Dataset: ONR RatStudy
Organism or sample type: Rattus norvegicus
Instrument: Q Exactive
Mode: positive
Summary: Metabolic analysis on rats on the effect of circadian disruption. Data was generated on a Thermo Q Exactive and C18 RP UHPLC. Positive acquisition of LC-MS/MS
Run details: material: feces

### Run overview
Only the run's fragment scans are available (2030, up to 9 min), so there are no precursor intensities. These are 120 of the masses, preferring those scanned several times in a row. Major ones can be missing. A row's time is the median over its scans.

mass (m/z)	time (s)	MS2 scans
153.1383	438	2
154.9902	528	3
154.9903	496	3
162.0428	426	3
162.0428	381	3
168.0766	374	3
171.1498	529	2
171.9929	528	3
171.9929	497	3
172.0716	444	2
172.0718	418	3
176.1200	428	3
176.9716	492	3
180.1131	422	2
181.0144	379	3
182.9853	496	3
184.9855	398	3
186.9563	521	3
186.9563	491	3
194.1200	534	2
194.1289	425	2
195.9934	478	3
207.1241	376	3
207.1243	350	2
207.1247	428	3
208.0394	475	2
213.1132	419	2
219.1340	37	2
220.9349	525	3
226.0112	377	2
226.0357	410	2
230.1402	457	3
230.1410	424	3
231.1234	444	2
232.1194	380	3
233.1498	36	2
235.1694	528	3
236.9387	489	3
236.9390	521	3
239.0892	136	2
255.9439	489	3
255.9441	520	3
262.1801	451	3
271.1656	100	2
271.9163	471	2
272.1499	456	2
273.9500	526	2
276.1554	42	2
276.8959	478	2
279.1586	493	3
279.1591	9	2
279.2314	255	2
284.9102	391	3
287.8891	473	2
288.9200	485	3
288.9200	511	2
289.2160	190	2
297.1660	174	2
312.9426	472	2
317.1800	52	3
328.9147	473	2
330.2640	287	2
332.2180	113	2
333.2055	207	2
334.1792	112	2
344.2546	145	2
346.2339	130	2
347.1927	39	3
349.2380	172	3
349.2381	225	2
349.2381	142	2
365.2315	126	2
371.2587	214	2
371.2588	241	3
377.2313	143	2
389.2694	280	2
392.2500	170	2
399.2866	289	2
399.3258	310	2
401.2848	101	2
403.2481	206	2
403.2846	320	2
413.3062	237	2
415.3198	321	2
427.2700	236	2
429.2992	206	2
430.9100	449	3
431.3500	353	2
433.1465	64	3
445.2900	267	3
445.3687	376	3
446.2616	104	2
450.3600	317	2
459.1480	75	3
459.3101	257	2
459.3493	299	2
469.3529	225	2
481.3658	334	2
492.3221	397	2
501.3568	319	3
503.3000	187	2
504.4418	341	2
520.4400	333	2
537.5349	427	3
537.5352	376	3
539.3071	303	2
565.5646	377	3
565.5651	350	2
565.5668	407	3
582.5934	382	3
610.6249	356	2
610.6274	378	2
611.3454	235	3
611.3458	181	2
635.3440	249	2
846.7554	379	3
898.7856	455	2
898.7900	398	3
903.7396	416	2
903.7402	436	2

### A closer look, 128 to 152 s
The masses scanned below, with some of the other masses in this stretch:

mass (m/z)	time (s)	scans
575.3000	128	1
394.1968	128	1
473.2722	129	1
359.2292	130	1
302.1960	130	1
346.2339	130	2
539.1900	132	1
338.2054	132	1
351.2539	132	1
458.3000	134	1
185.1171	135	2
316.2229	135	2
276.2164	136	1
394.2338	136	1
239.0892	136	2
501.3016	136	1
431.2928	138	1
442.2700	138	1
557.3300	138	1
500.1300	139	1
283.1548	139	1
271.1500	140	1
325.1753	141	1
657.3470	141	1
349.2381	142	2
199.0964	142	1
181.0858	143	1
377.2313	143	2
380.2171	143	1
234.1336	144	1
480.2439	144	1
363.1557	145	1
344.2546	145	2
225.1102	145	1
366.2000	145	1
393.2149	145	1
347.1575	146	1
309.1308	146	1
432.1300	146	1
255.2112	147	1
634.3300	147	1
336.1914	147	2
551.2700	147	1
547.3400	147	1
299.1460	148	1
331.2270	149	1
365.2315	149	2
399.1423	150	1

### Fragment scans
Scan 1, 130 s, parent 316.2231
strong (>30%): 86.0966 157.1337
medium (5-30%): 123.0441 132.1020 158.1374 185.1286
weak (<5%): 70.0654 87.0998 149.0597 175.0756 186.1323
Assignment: Likely formula C15H29N3O4 ([M+H]+, ion C15H30N3O4+).
Chance of each structure for C15H29N3O4 [M+H]+:
- Ala-Ile-Ile, CCC(C)C(NC(=O)C(NC(=O)C(C)N)C(C)CC)C(=O)O: 0.08
- Ala-Ile-Leu, CCC(C)C(NC(=O)C(C)N)C(=O)NC(CC(C)C)C(=O)O: 0.06
- Ala-Leu-Ile, CCC(C)C(NC(=O)C(CC(C)C)NC(=O)C(C)N)C(=O)O: 0.05
- Ala-Leu-Leu, CC(C)CC(NC(=O)C(CC(C)C)NC(=O)C(C)N)C(=O)O: 0.03
- not listed: 0.78
Peak formulas, by exact mass:
- m/z 86.0966 C5H12N+
- m/z 123.0441 C7H7O2+
- m/z 132.1020 C6H14NO2+
- m/z 157.1337 C8H17N2O+
- m/z 185.1286 C9H17N2O2+

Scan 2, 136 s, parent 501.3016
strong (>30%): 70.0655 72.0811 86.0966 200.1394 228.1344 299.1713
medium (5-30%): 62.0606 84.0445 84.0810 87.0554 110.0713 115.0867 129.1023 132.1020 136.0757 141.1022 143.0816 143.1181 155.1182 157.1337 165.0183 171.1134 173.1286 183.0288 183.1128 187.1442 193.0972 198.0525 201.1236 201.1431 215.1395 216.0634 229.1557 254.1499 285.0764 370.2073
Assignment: Likely formula C22H40N6O7 ([M+H]+, ion C22H41N6O7+).
Peak formulas, by exact mass:
- m/z 62.0606 C2H8NO+
- m/z 70.0655 C4H8N+
- m/z 72.0811 C4H10N+
- m/z 84.0445 C4H6NO+
- m/z 84.0810 C5H10N+
- m/z 86.0966 C5H12N+
- m/z 87.0554 C3H7N2O+
- m/z 110.0713 C5H8N3+
- m/z 115.0867 C5H11N2O+
- m/z 129.1023 C6H13N2O+
- m/z 132.1020 C6H14NO2+
- m/z 136.0757 C8H10NO+
- m/z 141.1022 C7H13N2O+
- m/z 143.0816 C6H11N2O2+
- m/z 143.1181 C7H15N2O+
- m/z 155.1182 C8H15N2O+
- m/z 157.1337 C8H17N2O+
- m/z 165.0183 C8H5O4+
- m/z 171.1134 C8H15N2O2+
- m/z 173.1286 C8H17N2O2+
- m/z 183.0288 C8H7O5+
- m/z 183.1128 C9H15N2O2+
- m/z 187.1442 C9H19N2O2+
- m/z 193.0972 C10H13N2O2+
- m/z 200.1394 C9H18N3O2+
- m/z 201.1236 C9H17N2O3+
- m/z 215.1395 C10H19N2O3+
- m/z 228.1344 C10H18N3O3+
- m/z 229.1557 C11H21N2O3+
- m/z 254.1499 C12H20N3O3+
- m/z 299.1713 C13H23N4O4+
- m/z 370.2073 C16H28N5O5+

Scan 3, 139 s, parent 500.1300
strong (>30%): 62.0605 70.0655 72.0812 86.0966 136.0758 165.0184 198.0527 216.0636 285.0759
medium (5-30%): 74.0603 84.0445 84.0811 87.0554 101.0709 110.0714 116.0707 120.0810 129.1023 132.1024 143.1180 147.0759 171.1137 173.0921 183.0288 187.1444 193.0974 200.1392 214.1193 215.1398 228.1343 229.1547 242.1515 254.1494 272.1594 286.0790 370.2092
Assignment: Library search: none. Formula: undetermined. Small ions: 173.0921 C7H13N2O3+, 147.0759 C5H11N2O3+, 132.1024 C6H14NO2+, 120.0810 C8H10N+, 116.0707 C5H10NO2+, 101.0709 C4H9N2O+, 87.0554 C3H7N2O+, 86.0966 C5H12N+, 84.0811 C5H10N+, 84.0445 C4H6NO+, 74.0603 C3H8NO+, 72.0812 C4H10N+, 70.0655 C4H8N+, 62.0605 C2H8NO+. Often a marker: 120.0810 (phenylalanine immonium), 86.0966 (leucine or isoleucine immonium), 84.0811 (lysine or pipecolate immonium); isomers are possible.

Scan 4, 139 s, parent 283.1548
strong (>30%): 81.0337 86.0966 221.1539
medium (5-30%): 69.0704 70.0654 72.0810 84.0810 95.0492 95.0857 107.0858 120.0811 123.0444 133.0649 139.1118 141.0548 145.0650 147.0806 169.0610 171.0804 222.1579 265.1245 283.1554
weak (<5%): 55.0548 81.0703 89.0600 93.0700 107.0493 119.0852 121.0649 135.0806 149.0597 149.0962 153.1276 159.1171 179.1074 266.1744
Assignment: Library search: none. Ranked ion formulas (unconfirmed): C16H19N4O+ 0.23. Small ions: 120.0811 C8H10N+, 107.0858 C8H11+, 95.0857 C7H11+, 86.0966 C5H12N+, 84.0810 C5H10N+, 72.0810 C4H10N+, 70.0654 C4H8N+, 69.0704 C5H9+. Often a marker: 120.0811 (phenylalanine immonium), 86.0966 (leucine or isoleucine immonium); isomers are possible.

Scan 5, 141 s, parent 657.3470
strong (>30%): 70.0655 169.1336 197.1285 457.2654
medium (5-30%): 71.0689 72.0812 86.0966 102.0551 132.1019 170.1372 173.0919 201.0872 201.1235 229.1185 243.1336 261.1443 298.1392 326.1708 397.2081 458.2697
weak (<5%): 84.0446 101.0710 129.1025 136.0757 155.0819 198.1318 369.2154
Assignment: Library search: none. Formula: undetermined. Small ions: 173.0919 C7H13N2O3+, 102.0551 C4H8NO2+, 86.0966 C5H12N+, 72.0812 C4H10N+, 70.0655 C4H8N+. Often a marker: 86.0966 (leucine or isoleucine immonium), 70.0655 (proline immonium); isomers are possible.

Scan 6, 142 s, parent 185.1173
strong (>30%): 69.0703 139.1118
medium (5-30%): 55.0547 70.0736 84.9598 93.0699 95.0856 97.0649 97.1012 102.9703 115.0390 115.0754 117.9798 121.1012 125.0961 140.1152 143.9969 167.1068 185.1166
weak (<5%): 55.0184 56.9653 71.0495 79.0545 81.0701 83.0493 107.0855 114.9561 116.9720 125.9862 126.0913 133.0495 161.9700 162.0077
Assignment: The ion is C10H17O3+.
Peak formulas, by exact mass:
- m/z 55.0184 C3H3O+
- m/z 55.0547 C4H7+
- m/z 69.0703 C5H9+
- m/z 93.0699 C7H9+ (C3H8O3 lost)
- m/z 95.0856 C7H11+ (C3H6O3 lost)
- m/z 97.0649 C6H9O+ (C4H8O2 lost)
- m/z 97.1012 C7H13+ (C3H4O3 lost)
- m/z 107.0855 C8H11+ (C2H6O3 lost)
- m/z 115.0390 C5H7O3+ (C5H10 lost)
- m/z 115.0754 C6H11O2+ (C4H6O lost)
- m/z 121.1012 C9H13+ (CH2O2 + H2O lost)
- m/z 125.0961 C8H13O+ (C2H4O2 lost)
- m/z 139.1118 C9H15O+ (CH2O2 lost)
- m/z 167.1068 C10H15O2+ (H2O lost)
- m/z 185.1166 C10H17O3+ precursor

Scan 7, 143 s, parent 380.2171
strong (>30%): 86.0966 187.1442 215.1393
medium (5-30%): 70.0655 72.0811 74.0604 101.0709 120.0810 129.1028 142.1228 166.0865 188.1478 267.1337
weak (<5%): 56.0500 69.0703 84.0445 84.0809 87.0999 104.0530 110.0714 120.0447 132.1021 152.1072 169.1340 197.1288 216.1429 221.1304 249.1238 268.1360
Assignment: [M+H]+ of C19H29N3O5; a weak lead is Thr-Ile-Phe, CCC(C)C(NC(=O)C(N)C(C)O)C(=O)NC(Cc1ccccc1)C(=O)O or something close to it. Likely class: Polypeptides.
Peak formulas, by exact mass:
- m/z 69.0703 C5H9+
- m/z 70.0655 C4H8N+
- m/z 72.0811 C4H10N+
- m/z 74.0604 C3H8NO+
- m/z 84.0809 C5H10N+
- m/z 86.0966 C5H12N+
- m/z 101.0709 C4H9N2O+
- m/z 120.0810 C8H10N+
- m/z 129.1028 C6H13N2O+
- m/z 142.1228 C8H16NO+
- m/z 166.0865 C9H12NO2+
- m/z 187.1442 C9H19N2O2+
- m/z 215.1393 C10H19N2O3+
- m/z 267.1337 C13H19N2O4+

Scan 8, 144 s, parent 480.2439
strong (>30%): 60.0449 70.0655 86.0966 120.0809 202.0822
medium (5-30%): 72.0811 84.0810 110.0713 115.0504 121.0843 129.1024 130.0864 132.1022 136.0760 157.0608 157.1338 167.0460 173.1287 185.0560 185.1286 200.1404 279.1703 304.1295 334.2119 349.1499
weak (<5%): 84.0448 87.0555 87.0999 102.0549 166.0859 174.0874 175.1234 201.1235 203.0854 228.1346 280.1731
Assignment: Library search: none. Formula: undetermined. Small ions: 157.0608 C6H9N2O3+, 120.0809 C8H10N+, 86.0966 C5H12N+, 84.0810 C5H10N+, 72.0811 C4H10N+, 70.0655 C4H8N+, 60.0449 C2H6NO+. Often a marker: 120.0809 (phenylalanine immonium), 86.0966 (leucine or isoleucine immonium), 84.0810 (lysine or pipecolate immonium); isomers are possible.

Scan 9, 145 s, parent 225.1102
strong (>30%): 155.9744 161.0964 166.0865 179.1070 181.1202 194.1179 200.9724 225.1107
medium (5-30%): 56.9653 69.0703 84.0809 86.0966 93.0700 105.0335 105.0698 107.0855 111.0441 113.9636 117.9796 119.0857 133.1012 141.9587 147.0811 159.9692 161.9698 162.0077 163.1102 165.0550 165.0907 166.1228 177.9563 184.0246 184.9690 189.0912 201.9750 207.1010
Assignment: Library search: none. Formula: undetermined. Losses from the precursor: H2O to 207.1010, CO2 to 181.1202. Small ions: 107.0855 C8H11+, 105.0698 C8H9+, 86.0966 C5H12N+, 84.0809 C5H10N+, 69.0703 C5H9+. Often a marker: 86.0966 (leucine or isoleucine immonium), 84.0809 (lysine or pipecolate immonium); isomers are possible.

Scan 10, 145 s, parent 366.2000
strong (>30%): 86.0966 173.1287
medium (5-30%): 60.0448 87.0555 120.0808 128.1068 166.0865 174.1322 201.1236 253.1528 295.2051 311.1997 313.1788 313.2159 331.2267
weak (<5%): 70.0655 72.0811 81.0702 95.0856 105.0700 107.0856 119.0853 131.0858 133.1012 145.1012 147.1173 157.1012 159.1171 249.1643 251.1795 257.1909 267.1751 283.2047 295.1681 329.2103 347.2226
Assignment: Likely formula C18H27N3O5 ([M+H]+, ion C18H28N3O5+). Likely class: Polypeptides.
Chance of each structure for C18H27N3O5 [M+H]+:
- Ser-Ile-Phe, CCC(C)C(NC(=O)C(N)CO)C(=O)NC(Cc1ccccc1)C(=O)O: 0.23
- Ser-Leu-Phe, CC(C)CC(NC(=O)C(N)CO)C(=O)NC(Cc1ccccc1)C(=O)O: 0.13
- not listed: 0.64
Peak formulas, by exact mass:
- m/z 60.0448 C2H6NO+
- m/z 70.0655 C4H8N+
- m/z 72.0811 C4H10N+
- m/z 81.0702 C6H9+
- m/z 86.0966 C5H12N+
- m/z 87.0555 C3H7N2O+
- m/z 95.0856 C7H11+
- m/z 107.0856 C8H11+
- m/z 120.0808 C8H10N+
- m/z 128.1068 C7H14NO+
- m/z 131.0858 C10H11+
- m/z 157.1012 C12H13+
- m/z 166.0865 C9H12NO2+
- m/z 173.1287 C8H17N2O2+
- m/z 201.1236 C9H17N2O3+

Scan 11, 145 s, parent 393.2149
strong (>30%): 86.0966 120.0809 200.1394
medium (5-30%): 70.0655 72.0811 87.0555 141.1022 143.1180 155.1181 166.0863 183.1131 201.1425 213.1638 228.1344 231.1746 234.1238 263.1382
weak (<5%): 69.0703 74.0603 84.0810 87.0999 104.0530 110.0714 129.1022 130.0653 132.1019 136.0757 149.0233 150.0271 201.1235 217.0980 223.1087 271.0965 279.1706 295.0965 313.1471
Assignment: [M+H]+ of C19H28N4O5; a weak lead is Asn-Ile-Phe, CCC(C)C(NC(=O)C(N)CC(N)=O)C(=O)NC(Cc1ccccc1)C(=O)O or something close to it.
Chance of each structure for C19H28N4O5 [M+H]+:
- Asn-Ile-Phe, CCC(C)C(NC(=O)C(N)CC(N)=O)C(=O)NC(Cc1ccccc1)C(=O)O: 0.09
- Asn-Leu-Phe, CC(C)CC(NC(=O)C(N)CC(N)=O)C(=O)NC(Cc1ccccc1)C(=O)O: 0.08
- not listed: 0.83
Peak formulas, by exact mass:
- m/z 70.0655 C4H8N+
- m/z 72.0811 C4H10N+
- m/z 84.0810 C5H10N+
- m/z 86.0966 C5H12N+
- m/z 87.0555 C3H7N2O+
- m/z 120.0809 C8H10N+
- m/z 129.1022 C6H13N2O+
- m/z 141.1022 C7H13N2O+
- m/z 143.1180 C7H15N2O+
- m/z 149.0233 C8H5O3+
- m/z 155.1181 C8H15N2O+
- m/z 166.0863 C9H12NO2+
- m/z 183.1131 C9H15N2O2+
- m/z 200.1394 C9H18N3O2+
- m/z 213.1638 C16H21+
- m/z 228.1344 C10H18N3O3+
- m/z 231.1746 C16H23O+
- m/z 234.1238 C12H16N3O2+
- m/z 263.1382 C14H19N2O3+

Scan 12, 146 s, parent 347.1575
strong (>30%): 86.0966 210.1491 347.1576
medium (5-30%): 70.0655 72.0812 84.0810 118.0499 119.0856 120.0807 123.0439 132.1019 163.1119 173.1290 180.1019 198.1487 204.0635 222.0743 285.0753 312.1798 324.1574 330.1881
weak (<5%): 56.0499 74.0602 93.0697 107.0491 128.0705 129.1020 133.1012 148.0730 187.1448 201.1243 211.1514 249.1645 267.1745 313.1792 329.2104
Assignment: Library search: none. Formula: undetermined. Small ions: 133.1012 C10H13+, 120.0807 C8H10N+, 119.0856 C9H11+, 118.0499 C4H8NO3+, 93.0697 C7H9+, 86.0966 C5H12N+, 84.0810 C5H10N+, 74.0602 C3H8NO+, 72.0812 C4H10N+, 70.0655 C4H8N+, 56.0499 C3H6N+. Often a marker: 120.0807 (phenylalanine immonium), 86.0966 (leucine or isoleucine immonium), 84.0810 (lysine or pipecolate immonium); isomers are possible.

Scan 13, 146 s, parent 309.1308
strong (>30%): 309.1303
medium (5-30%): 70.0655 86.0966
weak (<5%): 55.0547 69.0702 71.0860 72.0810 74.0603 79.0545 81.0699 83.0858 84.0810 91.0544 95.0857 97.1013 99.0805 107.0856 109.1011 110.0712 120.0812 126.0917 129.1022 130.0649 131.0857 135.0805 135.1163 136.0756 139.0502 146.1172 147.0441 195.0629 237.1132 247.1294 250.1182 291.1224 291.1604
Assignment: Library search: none. Ranked ion formulas (unconfirmed): C12H17N6O4+ 0.65; C11H21N2O8+ 0.12; C12H25N2O3S2+ 0.11. If right, neutral C12H16N6O4, [M+H]+. If C12H17N6O4+: fragments: 247.1294 C11H15N6O+, 195.0629 C6H7N6O2+, 139.0502 C6H7N2O2+, 136.0756 C8H10NO+, 130.0649 C9H8N+, 129.1022 C6H13N2O+, 126.0917 C7H12NO+, 120.0812 C8H10N+, 110.0712 C5H8N3+, 109.1011 C8H13+, 107.0856 C8H11+, 99.0805 C6H11O+, 97.1013 C7H13+, 95.0857 C7H11+, 91.0544 C7H7+, 86.0966 C5H12N+, 84.0810 C5H10N+, 83.0858 C6H11+, 81.0699 C6H9+, 79.0545 C6H7+, 74.0603 C3H8NO+, 72.0810 C4H10N+, 71.0860 C5H11+, 70.0655 C4H8N+, 69.0702 C5H9+, 55.0547 C4H7+.

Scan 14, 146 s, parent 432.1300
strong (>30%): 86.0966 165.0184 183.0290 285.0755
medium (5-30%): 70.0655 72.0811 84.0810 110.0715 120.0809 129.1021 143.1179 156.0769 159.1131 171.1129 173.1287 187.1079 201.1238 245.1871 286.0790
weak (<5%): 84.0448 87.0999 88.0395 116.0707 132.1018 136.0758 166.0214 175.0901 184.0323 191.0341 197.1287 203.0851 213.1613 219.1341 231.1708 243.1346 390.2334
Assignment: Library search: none. Formula: undetermined. Small ions: 120.0809 C8H10N+, 86.0966 C5H12N+, 84.0810 C5H10N+, 72.0811 C4H10N+, 70.0655 C4H8N+. Often a marker: 86.0966 (leucine or isoleucine immonium), 70.0655 (proline immonium); isomers are possible.

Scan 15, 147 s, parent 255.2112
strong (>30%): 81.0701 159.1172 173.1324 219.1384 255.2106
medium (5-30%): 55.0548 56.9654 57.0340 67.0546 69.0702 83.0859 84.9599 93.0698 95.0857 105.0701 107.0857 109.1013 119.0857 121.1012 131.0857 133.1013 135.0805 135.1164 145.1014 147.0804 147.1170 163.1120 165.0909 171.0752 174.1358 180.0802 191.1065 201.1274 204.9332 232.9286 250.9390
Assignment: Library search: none. Formula: undetermined. Small ions: 173.1324 C13H17+, 159.1172 C12H15+, 147.1170 C11H15+, 145.1014 C11H13+, 135.1164 C10H15+, 133.1013 C10H13+, 131.0857 C10H11+, 121.1012 C9H13+, 119.0857 C9H11+, 109.1013 C8H13+, 107.0857 C8H11+, 105.0701 C8H9+, 95.0857 C7H11+, 93.0698 C7H9+, 83.0859 C6H11+, 81.0701 C6H9+, 69.0702 C5H9+, 67.0546 C5H7+, 55.0548 C4H7+.

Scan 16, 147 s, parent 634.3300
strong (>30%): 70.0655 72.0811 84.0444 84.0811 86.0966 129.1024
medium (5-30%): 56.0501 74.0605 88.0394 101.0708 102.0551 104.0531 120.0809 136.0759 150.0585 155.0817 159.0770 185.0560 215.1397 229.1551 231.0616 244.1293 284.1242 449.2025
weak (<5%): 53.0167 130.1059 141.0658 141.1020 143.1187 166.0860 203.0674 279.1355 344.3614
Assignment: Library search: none. Formula: undetermined. Small ions: 120.0809 C8H10N+, 102.0551 C4H8NO2+, 101.0708 C4H9N2O+, 88.0394 C3H6NO2+, 86.0966 C5H12N+, 84.0811 C5H10N+, 84.0444 C4H6NO+, 74.0605 C3H8NO+, 72.0811 C4H10N+, 70.0655 C4H8N+, 56.0501 C3H6N+. Often a marker: 120.0809 (phenylalanine immonium), 86.0966 (leucine or isoleucine immonium), 84.0811 (lysine or pipecolate immonium); isomers are possible.

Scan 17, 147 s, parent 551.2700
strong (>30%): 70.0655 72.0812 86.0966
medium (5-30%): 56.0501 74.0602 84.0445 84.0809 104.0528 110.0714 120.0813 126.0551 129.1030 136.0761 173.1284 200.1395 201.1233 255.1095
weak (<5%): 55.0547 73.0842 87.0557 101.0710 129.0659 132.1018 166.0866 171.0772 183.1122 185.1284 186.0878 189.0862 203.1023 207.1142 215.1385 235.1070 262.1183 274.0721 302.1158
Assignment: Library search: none. Formula: undetermined. Small ions: 129.1030 C6H13N2O+, 120.0813 C8H10N+, 86.0966 C5H12N+, 84.0809 C5H10N+, 84.0445 C4H6NO+, 74.0602 C3H8NO+, 72.0812 C4H10N+, 70.0655 C4H8N+, 56.0501 C3H6N+. Often a marker: 120.0813 (phenylalanine immonium), 86.0966 (leucine or isoleucine immonium), 84.0809 (lysine or pipecolate immonium); isomers are possible.

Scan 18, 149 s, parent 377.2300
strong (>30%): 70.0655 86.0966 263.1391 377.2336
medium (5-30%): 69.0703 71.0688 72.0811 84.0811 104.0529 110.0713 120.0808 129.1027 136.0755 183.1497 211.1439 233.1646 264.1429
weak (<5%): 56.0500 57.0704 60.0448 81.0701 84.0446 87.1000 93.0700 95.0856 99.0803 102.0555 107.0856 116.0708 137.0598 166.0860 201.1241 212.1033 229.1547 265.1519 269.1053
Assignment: Ion formula probably C17H33N2O7+. This spectrum alone may not be enough to confirm it.
Peak formulas, by exact mass:
- m/z 69.0703 C5H9+
- m/z 70.0655 C4H8N+
- m/z 72.0811 C4H10N+
- m/z 84.0811 C5H10N+
- m/z 86.0966 C5H12N+
- m/z 120.0808 C8H10N+
- m/z 129.1027 C6H13N2O+
- m/z 136.0755 C8H10NO+
- m/z 183.1497 C10H19N2O+
- m/z 211.1439 C11H19N2O2+
- m/z 233.1646 C14H21N2O+
- m/z 263.1391 C14H19N2O3+

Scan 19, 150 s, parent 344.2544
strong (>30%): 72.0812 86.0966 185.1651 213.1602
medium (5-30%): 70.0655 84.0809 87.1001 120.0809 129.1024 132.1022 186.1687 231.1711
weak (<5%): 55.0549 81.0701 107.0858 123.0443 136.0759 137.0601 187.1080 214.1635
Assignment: Likely formula C17H33N3O4 ([M+H]+, ion C17H34N3O4+). Likely class: Polypeptides.
Chance of each structure for C17H33N3O4 [M+H]+:
- Val-Ile-Ile, CCC(C)C(NC(=O)C(NC(=O)C(N)C(C)C)C(C)CC)C(=O)O: 0.06
- Val-Ile-Leu, CCC(C)C(NC(=O)C(N)C(C)C)C(=O)NC(CC(C)C)C(=O)O: 0.04
- Val-Leu-Ile, CCC(C)C(NC(=O)C(CC(C)C)NC(=O)C(N)C(C)C)C(=O)O: 0.03
- not listed: 0.87
Peak formulas, by exact mass:
- m/z 70.0655 C4H8N+
- m/z 72.0812 C4H10N+
- m/z 84.0809 C5H10N+
- m/z 86.0966 C5H12N+
- m/z 120.0809 C8H10N+
- m/z 129.1024 C6H13N2O+
- m/z 132.1022 C6H14NO2+
- m/z 137.0601 C8H9O2+
- m/z 185.1651 C10H21N2O+
- m/z 187.1080 C8H15N2O3+
- m/z 213.1602 C11H21N2O2+
- m/z 231.1711 C11H23N2O3+

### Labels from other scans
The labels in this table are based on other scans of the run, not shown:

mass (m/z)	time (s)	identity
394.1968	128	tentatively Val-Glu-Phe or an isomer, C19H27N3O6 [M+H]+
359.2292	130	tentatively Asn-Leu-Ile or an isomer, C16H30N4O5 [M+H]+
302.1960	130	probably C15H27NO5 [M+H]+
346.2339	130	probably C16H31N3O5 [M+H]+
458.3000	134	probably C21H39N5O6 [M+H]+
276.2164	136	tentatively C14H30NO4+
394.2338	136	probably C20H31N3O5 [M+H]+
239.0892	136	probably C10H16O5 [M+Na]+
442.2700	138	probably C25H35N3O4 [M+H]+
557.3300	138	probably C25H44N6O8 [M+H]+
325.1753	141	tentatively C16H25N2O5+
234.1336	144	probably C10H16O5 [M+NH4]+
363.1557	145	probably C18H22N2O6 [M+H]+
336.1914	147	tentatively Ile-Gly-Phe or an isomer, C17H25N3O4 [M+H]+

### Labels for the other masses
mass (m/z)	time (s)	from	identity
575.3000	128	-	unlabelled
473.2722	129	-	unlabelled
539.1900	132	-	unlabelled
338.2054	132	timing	probably [M+Na]+ of the molecule that gives 316.2229 (C15H29N3O4)
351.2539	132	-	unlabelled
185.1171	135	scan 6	C10H17O3+
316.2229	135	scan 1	probably C15H29N3O4 [M+H]+
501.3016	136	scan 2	probably C22H40N6O7 [M+H]+
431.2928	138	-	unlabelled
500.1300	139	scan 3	unlabelled
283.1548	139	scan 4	unlabelled
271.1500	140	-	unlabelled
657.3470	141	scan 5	unlabelled
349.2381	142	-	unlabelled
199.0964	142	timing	probably [M+H-H2O]+ of the molecule that gives 234.1336 (C10H16O5)
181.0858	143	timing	probably [M+H-2H2O]+ of the molecule that gives 234.1336 (C10H16O5)
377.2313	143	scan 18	tentatively C17H33N2O7+
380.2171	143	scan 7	tentatively Thr-Ile-Phe or an isomer, C19H29N3O5 [M+H]+
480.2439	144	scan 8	unlabelled
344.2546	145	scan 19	probably C17H33N3O4 [M+H]+
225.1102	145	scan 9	unlabelled
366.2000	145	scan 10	probably C18H27N3O5 [M+H]+
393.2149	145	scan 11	tentatively Asn-Ile-Phe or an isomer, C19H28N4O5 [M+H]+
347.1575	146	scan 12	unlabelled
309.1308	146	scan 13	unlabelled
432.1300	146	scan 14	unlabelled
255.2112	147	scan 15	unlabelled
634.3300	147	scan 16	unlabelled
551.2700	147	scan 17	unlabelled
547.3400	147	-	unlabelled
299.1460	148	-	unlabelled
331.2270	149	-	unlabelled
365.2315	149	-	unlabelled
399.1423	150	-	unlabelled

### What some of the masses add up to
- At 135 s, 2 masses probably come from one molecule, C15H29N3O4: 316.2229 [M+H]+ and 338.2054 [M+Na]+.
- At 144 s, 3 masses probably come from one molecule, C10H16O5: 234.1336 [M+NH4]+, 199.0964 [M+H-H2O]+ and 181.0858 [M+H-2H2O]+.